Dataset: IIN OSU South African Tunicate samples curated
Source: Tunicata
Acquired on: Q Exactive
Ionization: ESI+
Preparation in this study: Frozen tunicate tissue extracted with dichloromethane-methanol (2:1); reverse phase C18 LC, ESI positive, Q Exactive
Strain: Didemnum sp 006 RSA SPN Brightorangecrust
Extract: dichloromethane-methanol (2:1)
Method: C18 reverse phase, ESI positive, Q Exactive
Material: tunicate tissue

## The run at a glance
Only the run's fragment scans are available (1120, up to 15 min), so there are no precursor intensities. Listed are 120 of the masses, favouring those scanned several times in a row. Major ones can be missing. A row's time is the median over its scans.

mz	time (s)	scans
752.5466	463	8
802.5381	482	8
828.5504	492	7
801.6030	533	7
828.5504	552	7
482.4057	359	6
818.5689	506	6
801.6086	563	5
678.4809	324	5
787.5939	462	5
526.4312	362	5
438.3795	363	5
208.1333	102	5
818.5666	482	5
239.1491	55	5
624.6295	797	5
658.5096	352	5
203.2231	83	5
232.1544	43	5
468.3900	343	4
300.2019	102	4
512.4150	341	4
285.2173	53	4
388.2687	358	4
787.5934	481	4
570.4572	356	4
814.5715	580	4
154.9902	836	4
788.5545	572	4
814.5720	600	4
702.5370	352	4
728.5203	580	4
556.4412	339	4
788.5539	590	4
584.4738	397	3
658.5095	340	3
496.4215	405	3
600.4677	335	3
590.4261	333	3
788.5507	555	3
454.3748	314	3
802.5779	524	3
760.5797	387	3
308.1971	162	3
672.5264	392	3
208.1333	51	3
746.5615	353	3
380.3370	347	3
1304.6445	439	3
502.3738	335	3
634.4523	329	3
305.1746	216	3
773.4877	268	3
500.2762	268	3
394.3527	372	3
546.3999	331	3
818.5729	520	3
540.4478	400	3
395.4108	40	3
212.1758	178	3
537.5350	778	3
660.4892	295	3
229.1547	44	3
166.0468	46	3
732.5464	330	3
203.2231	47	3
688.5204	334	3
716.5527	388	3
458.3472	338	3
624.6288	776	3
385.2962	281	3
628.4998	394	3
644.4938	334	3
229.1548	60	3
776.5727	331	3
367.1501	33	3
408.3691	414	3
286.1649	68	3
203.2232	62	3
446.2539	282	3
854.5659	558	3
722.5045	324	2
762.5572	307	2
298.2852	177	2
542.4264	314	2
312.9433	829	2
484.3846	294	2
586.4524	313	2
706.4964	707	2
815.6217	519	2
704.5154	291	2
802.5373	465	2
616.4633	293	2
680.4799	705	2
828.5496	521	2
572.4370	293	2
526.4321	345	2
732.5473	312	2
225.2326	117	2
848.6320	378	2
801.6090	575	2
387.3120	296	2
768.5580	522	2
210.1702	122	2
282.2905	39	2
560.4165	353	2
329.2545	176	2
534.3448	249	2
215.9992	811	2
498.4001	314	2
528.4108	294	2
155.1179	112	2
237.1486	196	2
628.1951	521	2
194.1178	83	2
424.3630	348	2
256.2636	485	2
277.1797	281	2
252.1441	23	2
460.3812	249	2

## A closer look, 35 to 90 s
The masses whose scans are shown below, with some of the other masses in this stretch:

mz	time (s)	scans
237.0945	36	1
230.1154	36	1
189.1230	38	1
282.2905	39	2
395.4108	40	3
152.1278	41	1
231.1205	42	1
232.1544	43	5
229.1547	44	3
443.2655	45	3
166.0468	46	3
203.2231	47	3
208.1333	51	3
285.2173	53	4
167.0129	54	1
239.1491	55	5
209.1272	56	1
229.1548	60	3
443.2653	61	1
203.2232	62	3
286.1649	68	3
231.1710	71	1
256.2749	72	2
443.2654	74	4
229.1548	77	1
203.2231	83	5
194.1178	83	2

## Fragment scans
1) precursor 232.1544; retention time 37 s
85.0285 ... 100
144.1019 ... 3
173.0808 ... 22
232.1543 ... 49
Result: Lipid: CAR 4:0 (C11H21NO4, [M+H]+).
Peak formulas, by exact mass: 232.1543 precursor; 173.0808 C8H13O4+ (C3H9N lost); 85.0285 C4H5O2+ (C7H17NO2 lost)

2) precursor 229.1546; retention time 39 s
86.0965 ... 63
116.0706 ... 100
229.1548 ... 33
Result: C11H21N2O3+; most likely C11H20N2O3 as [M+H]+. No structure assigned. Estimated probability 1.00. Class: Carboxylic acids and derivatives.
Peak formulas, by exact mass: 229.1548 precursor; 116.0706 C5H10NO2+ (C6H11NO lost); 86.0965 C5H12N+ (C6H9NO3 lost)
Ranked candidates for C11H20N2O3 [M+H]+: H-Ile-Pro-OH, CCC(C)C(N)C(=O)N1CCCC1C(=O)O, p=0.18; Leucylproline, CC(C)CC(N)C(=O)N1CCCC1C(=O)O, p=0.14; none of these, p=0.68

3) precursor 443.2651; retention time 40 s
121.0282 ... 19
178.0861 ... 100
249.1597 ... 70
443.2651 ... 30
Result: C24H35N4O4+; most likely C24H34N4O4 as [M+H]+. No structure assigned. Estimated probability 1.00. Class: Benzene and substituted derivatives.
Peak formulas, by exact mass: 443.2651 precursor; 249.1597 C14H21N2O2+ (C10H14N2O2 lost); 178.0861 C10H12NO2+; 121.0282 C7H5O2+
Ranked candidates for C24H34N4O4 [M+H]+: O=C(NCCCNCCCCNCCCNC(=O)c1ccccc1O)c1ccccc1O, p=0.23; O=C(NCCCNCCCCNCCCNC(=O)c1ccc(O)cc1)c1ccc(O)cc1 (in silico), p=0.09; none of these, p=0.68

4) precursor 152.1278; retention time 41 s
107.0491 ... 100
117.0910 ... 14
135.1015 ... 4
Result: C6H18NO3+; most likely C6H14O3 as [M+NH4]+. No structure assigned. Some main peaks are unassigned, so the spectrum may be mixed.

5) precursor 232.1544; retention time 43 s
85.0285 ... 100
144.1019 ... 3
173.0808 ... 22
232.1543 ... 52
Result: Ion formula C11H22NO4+; adduct and structure open. Estimated probability 1.00.
Peak formulas, by exact mass: 232.1543 precursor; 173.0808 C8H13O4+ (C3H9N lost); 85.0285 C4H5O2+ (C7H17NO2 lost)

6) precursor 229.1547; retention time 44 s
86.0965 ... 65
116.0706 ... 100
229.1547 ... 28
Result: C11H21N2O3+; most likely C11H20N2O3 as [M+H]+. No structure assigned. Estimated probability 0.99. Class: Carboxylic acids and derivatives.
Peak formulas, by exact mass: 229.1547 precursor; 116.0706 C5H10NO2+ (C6H11NO lost); 86.0965 C5H12N+ (C6H9NO3 lost)
Ranked candidates for C11H20N2O3 [M+H]+: H-Ile-Pro-OH, CCC(C)C(N)C(=O)N1CCCC1C(=O)O, p=0.29; Leucylproline, CC(C)CC(N)C(=O)N1CCCC1C(=O)O, p=0.17; none of these, p=0.54

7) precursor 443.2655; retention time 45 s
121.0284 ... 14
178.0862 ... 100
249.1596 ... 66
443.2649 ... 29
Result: C24H35N4O4+; most likely C24H34N4O4 as [M+H]+. No structure assigned. Estimated probability 1.00. Class: Benzene and substituted derivatives.
Peak formulas, by exact mass: 443.2649 precursor; 249.1596 C14H21N2O2+ (C10H14N2O2 lost); 178.0862 C10H12NO2+; 121.0284 C7H5O2+
Ranked candidates for C24H34N4O4 [M+H]+: O=C(NCCCNCCCCNCCCNC(=O)c1ccccc1O)c1ccccc1O, p=0.23; O=C(NCCCNCCCCNCCCNC(=O)c1ccc(O)cc1)c1ccc(O)cc1 (in silico), p=0.09; none of these, p=0.68

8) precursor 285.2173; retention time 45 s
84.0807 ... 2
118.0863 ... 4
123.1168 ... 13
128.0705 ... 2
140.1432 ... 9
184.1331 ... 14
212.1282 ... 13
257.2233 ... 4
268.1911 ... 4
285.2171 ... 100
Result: Best ion formula, uncertain: C15H29N2O3+. Estimated probability 0.81.
Peak formulas, by exact mass: 285.2171 precursor; 268.1911 C15H26NO3+ (NH3 lost); 257.2233 C14H29N2O2+ (CO lost); 212.1282 C11H18NO3+ (C4H11N lost); 184.1331 C10H18NO2+ (C5H11NO lost); 140.1432 C9H18N+ (C6H11NO3 lost); 128.0705 C6H10NO2+ (C9H19NO lost); 123.1168 C9H15+ (C6H14N2O3 lost); 118.0863 C5H12NO2+ (C10H17NO lost); 84.0807 C5H10N+

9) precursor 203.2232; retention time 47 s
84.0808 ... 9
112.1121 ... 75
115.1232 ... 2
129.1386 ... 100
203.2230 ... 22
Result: Best structure, with high confidence: Spermine, NCCCNCCCCNCCCN (C10H26N4, [M+H]+). Estimated probability 0.92. Class: Organonitrogen compounds.
Peak formulas, by exact mass: 203.2230 precursor; 129.1386 C7H17N2+ from *CCCCNCCCN; 84.0808 C5H10N+
Ranked candidates for C10H26N4 [M+H]+: Spermine, NCCCNCCCCNCCCN, p=0.92; none of these, p=0.08

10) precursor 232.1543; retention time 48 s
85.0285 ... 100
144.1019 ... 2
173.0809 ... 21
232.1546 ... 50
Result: acylcarnitine; CAR 4:0; C11H21NO4; [M+H]+.
Peak formulas, by exact mass: 232.1546 precursor; 173.0809 C8H13O4+ (C3H9N lost); 85.0285 C4H5O2+ (C7H17NO2 lost)

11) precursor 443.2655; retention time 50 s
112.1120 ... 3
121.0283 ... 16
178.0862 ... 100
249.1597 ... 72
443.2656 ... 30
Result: C24H35N4O4+; most likely C24H34N4O4 as [M+H]+. No structure assigned. Estimated probability 1.00. Class: Benzene and substituted derivatives.
Peak formulas, by exact mass: 443.2656 precursor; 249.1597 C14H21N2O2+ (C10H14N2O2 lost); 178.0862 C10H12NO2+; 121.0283 C7H5O2+
Ranked candidates for C24H34N4O4 [M+H]+: O=C(NCCCNCCCCNCCCNC(=O)c1ccccc1O)c1ccccc1O, p=0.23; O=C(NCCCNCCCCNCCCNC(=O)c1ccc(O)cc1)c1ccc(O)cc1 (in silico), p=0.09; none of these, p=0.68

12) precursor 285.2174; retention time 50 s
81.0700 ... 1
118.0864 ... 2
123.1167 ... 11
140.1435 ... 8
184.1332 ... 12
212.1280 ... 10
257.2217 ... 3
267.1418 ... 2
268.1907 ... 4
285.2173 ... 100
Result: Best ion formula, uncertain: C15H29N2O3+. Estimated probability 0.81.
Peak formulas, by exact mass: 285.2173 precursor; 268.1907 C15H26NO3+ (NH3 lost); 257.2217 C14H29N2O2+ (CO lost); 212.1280 C11H18NO3+ (C4H11N lost); 184.1332 C10H18NO2+ (C5H11NO lost); 140.1435 C9H18N+ (C6H11NO3 lost); 123.1167 C9H15+ (C6H14N2O3 lost); 118.0864 C5H12NO2+ (C10H17NO lost); 81.0700 C6H9+

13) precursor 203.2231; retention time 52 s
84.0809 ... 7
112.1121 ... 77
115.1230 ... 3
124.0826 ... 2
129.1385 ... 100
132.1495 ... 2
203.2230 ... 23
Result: Best structure, with high confidence: Spermine, NCCCNCCCCNCCCN (C10H26N4, [M+H]+). Estimated probability 0.91. Class: Organonitrogen compounds.
Peak formulas, by exact mass: 203.2230 precursor; 129.1385 C7H17N2+ from *CCCCNCCCN; 84.0809 C5H10N+
Ranked candidates for C10H26N4 [M+H]+: Spermine, NCCCNCCCCNCCCN, p=0.91; none of these, p=0.09

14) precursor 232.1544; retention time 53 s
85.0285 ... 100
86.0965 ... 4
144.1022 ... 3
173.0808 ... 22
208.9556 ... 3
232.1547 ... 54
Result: CAR 4:0, C11H21NO4, [M+H]+; acylcarnitine by its class-specific fragments.
Peak formulas, by exact mass: 232.1547 precursor; 173.0808 C8H13O4+ (C3H9N lost); 85.0285 C4H5O2+ (C7H17NO2 lost)

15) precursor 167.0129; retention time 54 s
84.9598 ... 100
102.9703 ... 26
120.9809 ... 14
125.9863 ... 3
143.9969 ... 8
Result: Likely inorganic or metal-containing ion. Estimated probability 0.80.

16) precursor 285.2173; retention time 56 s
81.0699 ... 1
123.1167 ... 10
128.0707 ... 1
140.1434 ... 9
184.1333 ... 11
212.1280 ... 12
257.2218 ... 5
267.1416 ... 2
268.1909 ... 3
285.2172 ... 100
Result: Best ion formula, uncertain: C15H29N2O3+. Estimated probability 0.81.
Peak formulas, by exact mass: 285.2172 precursor; 268.1909 C15H26NO3+ (NH3 lost); 257.2218 C14H29N2O2+ (CO lost); 212.1280 C11H18NO3+ (C4H11N lost); 184.1333 C10H18NO2+ (C5H11NO lost); 140.1434 C9H18N+ (C6H11NO3 lost); 128.0707 C6H10NO2+ (C9H19NO lost); 123.1167 C9H15+ (C6H14N2O3 lost); 81.0699 C6H9+

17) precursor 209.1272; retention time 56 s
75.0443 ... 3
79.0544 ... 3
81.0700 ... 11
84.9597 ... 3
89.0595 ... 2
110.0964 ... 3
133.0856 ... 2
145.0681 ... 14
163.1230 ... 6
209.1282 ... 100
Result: Best ion formula, uncertain: C11H17N2O2+. Estimated probability 0.71.
Peak formulas, by exact mass: 209.1282 precursor; 163.1230 C10H15N2+ (CH2O2 lost); 110.0964 C7H12N+ (C4H5NO2 lost); 81.0700 C6H9+ (C5H8N2O2 lost); 79.0544 C6H7+ (C5H10N2O2 lost); 75.0443 C3H7O2+ (C8H10N2 lost)

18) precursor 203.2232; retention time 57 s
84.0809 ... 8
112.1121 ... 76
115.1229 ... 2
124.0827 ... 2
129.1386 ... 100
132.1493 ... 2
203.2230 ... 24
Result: Best structure, with high confidence: Spermine, NCCCNCCCCNCCCN (C10H26N4, [M+H]+). Estimated probability 0.91. Class: Organonitrogen compounds.
Peak formulas, by exact mass: 203.2230 precursor; 129.1386 C7H17N2+ from *CCCCNCCCN; 84.0809 C5H10N+
Ranked candidates for C10H26N4 [M+H]+: Spermine, NCCCNCCCCNCCCN, p=0.91; none of these, p=0.09

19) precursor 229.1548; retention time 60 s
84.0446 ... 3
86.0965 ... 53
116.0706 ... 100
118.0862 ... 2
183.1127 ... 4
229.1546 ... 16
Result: Tentatively H-Ile-Pro-OH, CCC(C)C(N)C(=O)N1CCCC1C(=O)O or a related isomer (C11H20N2O3, [M+H]+). Estimated probability 0.51. Class: Carboxylic acids and derivatives.
Peak formulas, by exact mass: 229.1546 precursor; 183.1127 C9H15N2O2+ (C2H6O lost); 116.0706 C5H10NO2+ (C6H11NO lost); 86.0965 C5H12N+ (C6H9NO3 lost)
Ranked candidates for C11H20N2O3 [M+H]+: H-Ile-Pro-OH, CCC(C)C(N)C(=O)N1CCCC1C(=O)O, p=0.18; Leucylproline, CC(C)CC(N)C(=O)N1CCCC1C(=O)O, p=0.14; none of these, p=0.68

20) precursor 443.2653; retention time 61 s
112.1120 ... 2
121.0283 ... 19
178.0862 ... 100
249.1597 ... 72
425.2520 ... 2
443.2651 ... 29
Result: C24H35N4O4+; most likely C24H34N4O4 as [M+H]+. No structure assigned. Estimated probability 1.00. Class: Benzene and substituted derivatives.
Peak formulas, by exact mass: 443.2651 precursor; 249.1597 C14H21N2O2+ (C10H14N2O2 lost); 178.0862 C10H12NO2+; 121.0283 C7H5O2+
Ranked candidates for C24H34N4O4 [M+H]+: O=C(NCCCNCCCCNCCCNC(=O)c1ccccc1O)c1ccccc1O, p=0.23; O=C(NCCCNCCCCNCCCNC(=O)c1ccc(O)cc1)c1ccc(O)cc1 (in silico), p=0.09; none of these, p=0.68

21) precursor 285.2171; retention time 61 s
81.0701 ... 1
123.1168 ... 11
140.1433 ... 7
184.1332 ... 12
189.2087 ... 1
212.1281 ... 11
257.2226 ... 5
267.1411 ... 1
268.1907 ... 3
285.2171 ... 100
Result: Best ion formula, uncertain: C15H29N2O3+. Estimated probability 0.81.
Peak formulas, by exact mass: 285.2171 precursor; 268.1907 C15H26NO3+ (NH3 lost); 257.2226 C14H29N2O2+ (CO lost); 212.1281 C11H18NO3+ (C4H11N lost); 184.1332 C10H18NO2+ (C5H11NO lost); 140.1433 C9H18N+ (C6H11NO3 lost); 123.1168 C9H15+ (C6H14N2O3 lost); 81.0701 C6H9+

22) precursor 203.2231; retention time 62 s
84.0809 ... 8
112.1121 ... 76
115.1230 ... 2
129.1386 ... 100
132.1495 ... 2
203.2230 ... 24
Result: Best structure, with high confidence: Spermine, NCCCNCCCCNCCCN (C10H26N4, [M+H]+). Estimated probability 0.92. Class: Organonitrogen compounds.
Peak formulas, by exact mass: 203.2230 precursor; 129.1386 C7H17N2+ from *CCCCNCCCN; 84.0809 C5H10N+
Ranked candidates for C10H26N4 [M+H]+: Spermine, NCCCNCCCCNCCCN, p=0.92; none of these, p=0.08

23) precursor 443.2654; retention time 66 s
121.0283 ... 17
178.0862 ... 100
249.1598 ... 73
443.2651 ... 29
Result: C24H35N4O4+; most likely C24H34N4O4 as [M+H]+. No structure assigned. Estimated probability 1.00. Class: Benzene and substituted derivatives.
Peak formulas, by exact mass: 443.2651 precursor; 249.1598 C14H21N2O2+ (C10H14N2O2 lost); 178.0862 C10H12NO2+; 121.0283 C7H5O2+
Ranked candidates for C24H34N4O4 [M+H]+: O=C(NCCCNCCCCNCCCNC(=O)c1ccccc1O)c1ccccc1O, p=0.23; O=C(NCCCNCCCCNCCCNC(=O)c1ccc(O)cc1)c1ccc(O)cc1 (in silico), p=0.09; none of these, p=0.68

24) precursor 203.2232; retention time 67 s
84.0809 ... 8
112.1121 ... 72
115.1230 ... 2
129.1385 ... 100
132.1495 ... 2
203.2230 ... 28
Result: Best structure, with high confidence: Spermine, NCCCNCCCCNCCCN (C10H26N4, [M+H]+). Estimated probability 0.92. Class: Organonitrogen compounds.
Peak formulas, by exact mass: 203.2230 precursor; 129.1385 C7H17N2+ from *CCCCNCCCN; 84.0809 C5H10N+
Ranked candidates for C10H26N4 [M+H]+: Spermine, NCCCNCCCCNCCCN, p=0.92; none of these, p=0.08

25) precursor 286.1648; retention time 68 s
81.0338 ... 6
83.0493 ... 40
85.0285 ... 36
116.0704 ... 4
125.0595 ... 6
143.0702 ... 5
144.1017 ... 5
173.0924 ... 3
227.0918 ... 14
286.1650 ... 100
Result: Lipid: CAR 7:2;O (C14H23NO5, [M+H]+).
Peak formulas, by exact mass: 286.1650 precursor; 227.0918 C11H15O5+ (C3H9N lost); 144.1017 C7H14NO2+ (C7H10O3 lost); 143.0702 C7H11O3+ (C7H13NO2 lost); 125.0595 C7H9O2+ (C7H15NO3 lost); 116.0704 C5H10NO2+ (C9H14O3 lost); 85.0285 C4H5O2+; 83.0493 C5H7O+; 81.0338 C5H5O+

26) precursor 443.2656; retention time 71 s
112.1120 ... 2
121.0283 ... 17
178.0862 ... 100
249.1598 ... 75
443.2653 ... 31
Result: C24H35N4O4+; most likely C24H34N4O4 as [M+H]+. No structure assigned. Estimated probability 1.00. Class: Benzene and substituted derivatives.
Peak formulas, by exact mass: 443.2653 precursor; 249.1598 C14H21N2O2+ (C10H14N2O2 lost); 178.0862 C10H12NO2+; 121.0283 C7H5O2+
Ranked candidates for C24H34N4O4 [M+H]+: O=C(NCCCNCCCCNCCCNC(=O)c1ccccc1O)c1ccccc1O, p=0.23; O=C(NCCCNCCCCNCCCNC(=O)c1ccc(O)cc1)c1ccc(O)cc1 (in silico), p=0.09; none of these, p=0.68

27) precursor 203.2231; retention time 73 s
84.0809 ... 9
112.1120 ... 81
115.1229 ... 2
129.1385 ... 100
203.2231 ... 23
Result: Best structure, with high confidence: Spermine, NCCCNCCCCNCCCN (C10H26N4, [M+H]+). Estimated probability 0.92. Class: Organonitrogen compounds.
Peak formulas, by exact mass: 203.2231 precursor; 129.1385 C7H17N2+ from *CCCCNCCCN; 84.0809 C5H10N+
Ranked candidates for C10H26N4 [M+H]+: Spermine, NCCCNCCCCNCCCN, p=0.92; none of these, p=0.08

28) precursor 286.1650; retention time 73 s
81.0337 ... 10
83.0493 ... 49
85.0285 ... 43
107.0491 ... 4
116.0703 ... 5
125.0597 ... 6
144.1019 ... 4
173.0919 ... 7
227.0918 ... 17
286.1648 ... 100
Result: Lipid: CAR 7:2;O (C14H23NO5, [M+H]+).
Peak formulas, by exact mass: 286.1648 precursor; 227.0918 C11H15O5+ (C3H9N lost); 144.1019 C7H14NO2+ (C7H10O3 lost); 125.0597 C7H9O2+ (C7H15NO3 lost); 116.0703 C5H10NO2+ (C9H14O3 lost); 107.0491 C7H7O+ (C7H17NO4 lost); 85.0285 C4H5O2+; 83.0493 C5H7O+; 81.0337 C5H5O+

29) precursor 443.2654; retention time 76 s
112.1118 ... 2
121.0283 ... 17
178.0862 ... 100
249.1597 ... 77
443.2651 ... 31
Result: C24H35N4O4+; most likely C24H34N4O4 as [M+H]+. No structure assigned. Estimated probability 1.00. Class: Benzene and substituted derivatives.
Peak formulas, by exact mass: 443.2651 precursor; 249.1597 C14H21N2O2+ (C10H14N2O2 lost); 178.0862 C10H12NO2+; 121.0283 C7H5O2+
Ranked candidates for C24H34N4O4 [M+H]+: O=C(NCCCNCCCCNCCCNC(=O)c1ccccc1O)c1ccccc1O, p=0.23; O=C(NCCCNCCCCNCCCNC(=O)c1ccc(O)cc1)c1ccc(O)cc1 (in silico), p=0.09; none of these, p=0.68

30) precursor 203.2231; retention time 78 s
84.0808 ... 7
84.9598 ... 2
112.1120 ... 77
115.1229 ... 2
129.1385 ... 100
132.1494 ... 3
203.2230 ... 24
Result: Best structure, with high confidence: Spermine, NCCCNCCCCNCCCN (C10H26N4, [M+H]+). Estimated probability 0.91. Class: Organonitrogen compounds.
Peak formulas, by exact mass: 203.2230 precursor; 129.1385 C7H17N2+ from *CCCCNCCCN; 84.0808 C5H10N+
Ranked candidates for C10H26N4 [M+H]+: Spermine, NCCCNCCCCNCCCN, p=0.91; none of these, p=0.09

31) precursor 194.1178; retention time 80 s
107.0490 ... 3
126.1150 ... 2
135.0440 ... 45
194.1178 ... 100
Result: Ion formula C11H16NO2+; adduct and structure open. Estimated probability 0.99.
Peak formulas, by exact mass: 194.1178 precursor; 135.0440 C8H7O2+ (C3H9N lost); 107.0490 C7H7O+ (C4H9NO lost)

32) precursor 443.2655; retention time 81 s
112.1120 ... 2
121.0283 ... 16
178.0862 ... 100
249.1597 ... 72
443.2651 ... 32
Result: C24H35N4O4+; most likely C24H34N4O4 as [M+H]+. No structure assigned. Estimated probability 1.00. Class: Benzene and substituted derivatives.
Peak formulas, by exact mass: 443.2651 precursor; 249.1597 C14H21N2O2+ (C10H14N2O2 lost); 178.0862 C10H12NO2+; 121.0283 C7H5O2+
Ranked candidates for C24H34N4O4 [M+H]+: O=C(NCCCNCCCCNCCCNC(=O)c1ccccc1O)c1ccccc1O, p=0.23; O=C(NCCCNCCCCNCCCNC(=O)c1ccc(O)cc1)c1ccc(O)cc1 (in silico), p=0.09; none of these, p=0.68

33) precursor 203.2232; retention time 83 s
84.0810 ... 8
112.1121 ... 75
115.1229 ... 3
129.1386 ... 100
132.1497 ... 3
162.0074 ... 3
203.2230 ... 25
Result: Best structure, with high confidence: Spermine, NCCCNCCCCNCCCN (C10H26N4, [M+H]+). Estimated probability 0.91. Class: Organonitrogen compounds.
Peak formulas, by exact mass: 203.2230 precursor; 129.1386 C7H17N2+ from *CCCCNCCCN; 84.0810 C5H10N+
Ranked candidates for C10H26N4 [M+H]+: Spermine, NCCCNCCCCNCCCN, p=0.91; none of these, p=0.09

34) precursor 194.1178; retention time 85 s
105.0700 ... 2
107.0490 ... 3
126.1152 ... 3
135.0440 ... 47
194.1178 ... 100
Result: Ion formula C11H16NO2+; adduct and structure open. Estimated probability 1.00.
Peak formulas, by exact mass: 194.1178 precursor; 135.0440 C8H7O2+ (C3H9N lost); 107.0490 C7H7O+ (C4H9NO lost)

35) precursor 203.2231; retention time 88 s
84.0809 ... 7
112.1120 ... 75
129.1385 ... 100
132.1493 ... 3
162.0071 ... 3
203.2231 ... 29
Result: Best structure, with high confidence: Spermine, NCCCNCCCCNCCCN (C10H26N4, [M+H]+). Estimated probability 0.91. Class: Organonitrogen compounds.
Peak formulas, by exact mass: 203.2231 precursor; 129.1385 C7H17N2+ from *CCCCNCCCN; 84.0809 C5H10N+
Ranked candidates for C10H26N4 [M+H]+: Spermine, NCCCNCCCCNCCCN, p=0.91; none of these, p=0.09

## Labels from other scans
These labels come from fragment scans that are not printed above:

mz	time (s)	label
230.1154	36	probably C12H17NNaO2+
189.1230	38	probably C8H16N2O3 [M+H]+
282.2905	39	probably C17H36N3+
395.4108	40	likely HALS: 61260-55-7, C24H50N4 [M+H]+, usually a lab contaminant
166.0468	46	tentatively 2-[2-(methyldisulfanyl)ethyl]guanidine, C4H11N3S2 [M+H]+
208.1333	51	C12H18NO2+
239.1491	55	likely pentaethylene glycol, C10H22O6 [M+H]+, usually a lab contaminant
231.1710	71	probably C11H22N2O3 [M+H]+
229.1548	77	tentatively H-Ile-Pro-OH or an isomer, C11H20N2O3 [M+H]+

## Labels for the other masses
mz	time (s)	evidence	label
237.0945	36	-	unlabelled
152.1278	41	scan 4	probably C6H14O3 [M+NH4]+ (the spectrum may be mixed)
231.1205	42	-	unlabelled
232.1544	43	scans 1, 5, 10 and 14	CAR 4:0, C11H21NO4 [M+H]+
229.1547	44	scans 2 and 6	probably C11H20N2O3 [M+H]+
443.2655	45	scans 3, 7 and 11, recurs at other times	probably C24H34N4O4 [M+H]+ (perhaps background, or a peak's tail)
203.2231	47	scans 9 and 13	Spermine, C10H26N4 [M+H]+
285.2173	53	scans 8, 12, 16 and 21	tentatively C15H29N2O3+
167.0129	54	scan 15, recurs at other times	probably an inorganic or metal-containing ion (perhaps background, or a peak's tail)
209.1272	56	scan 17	tentatively C11H17N2O2+
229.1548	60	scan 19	tentatively H-Ile-Pro-OH or an isomer, C11H20N2O3 [M+H]+
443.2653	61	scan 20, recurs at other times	probably C24H34N4O4 [M+H]+ (perhaps background, or a peak's tail)
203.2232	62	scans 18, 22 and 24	Spermine, C10H26N4 [M+H]+
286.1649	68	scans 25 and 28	CAR 7:2;O, C14H23NO5 [M+H]+
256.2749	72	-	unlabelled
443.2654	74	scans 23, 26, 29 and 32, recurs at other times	probably C24H34N4O4 [M+H]+ (perhaps background, or a peak's tail)
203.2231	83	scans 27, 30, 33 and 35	Spermine, C10H26N4 [M+H]+
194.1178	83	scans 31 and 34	C11H16NO2+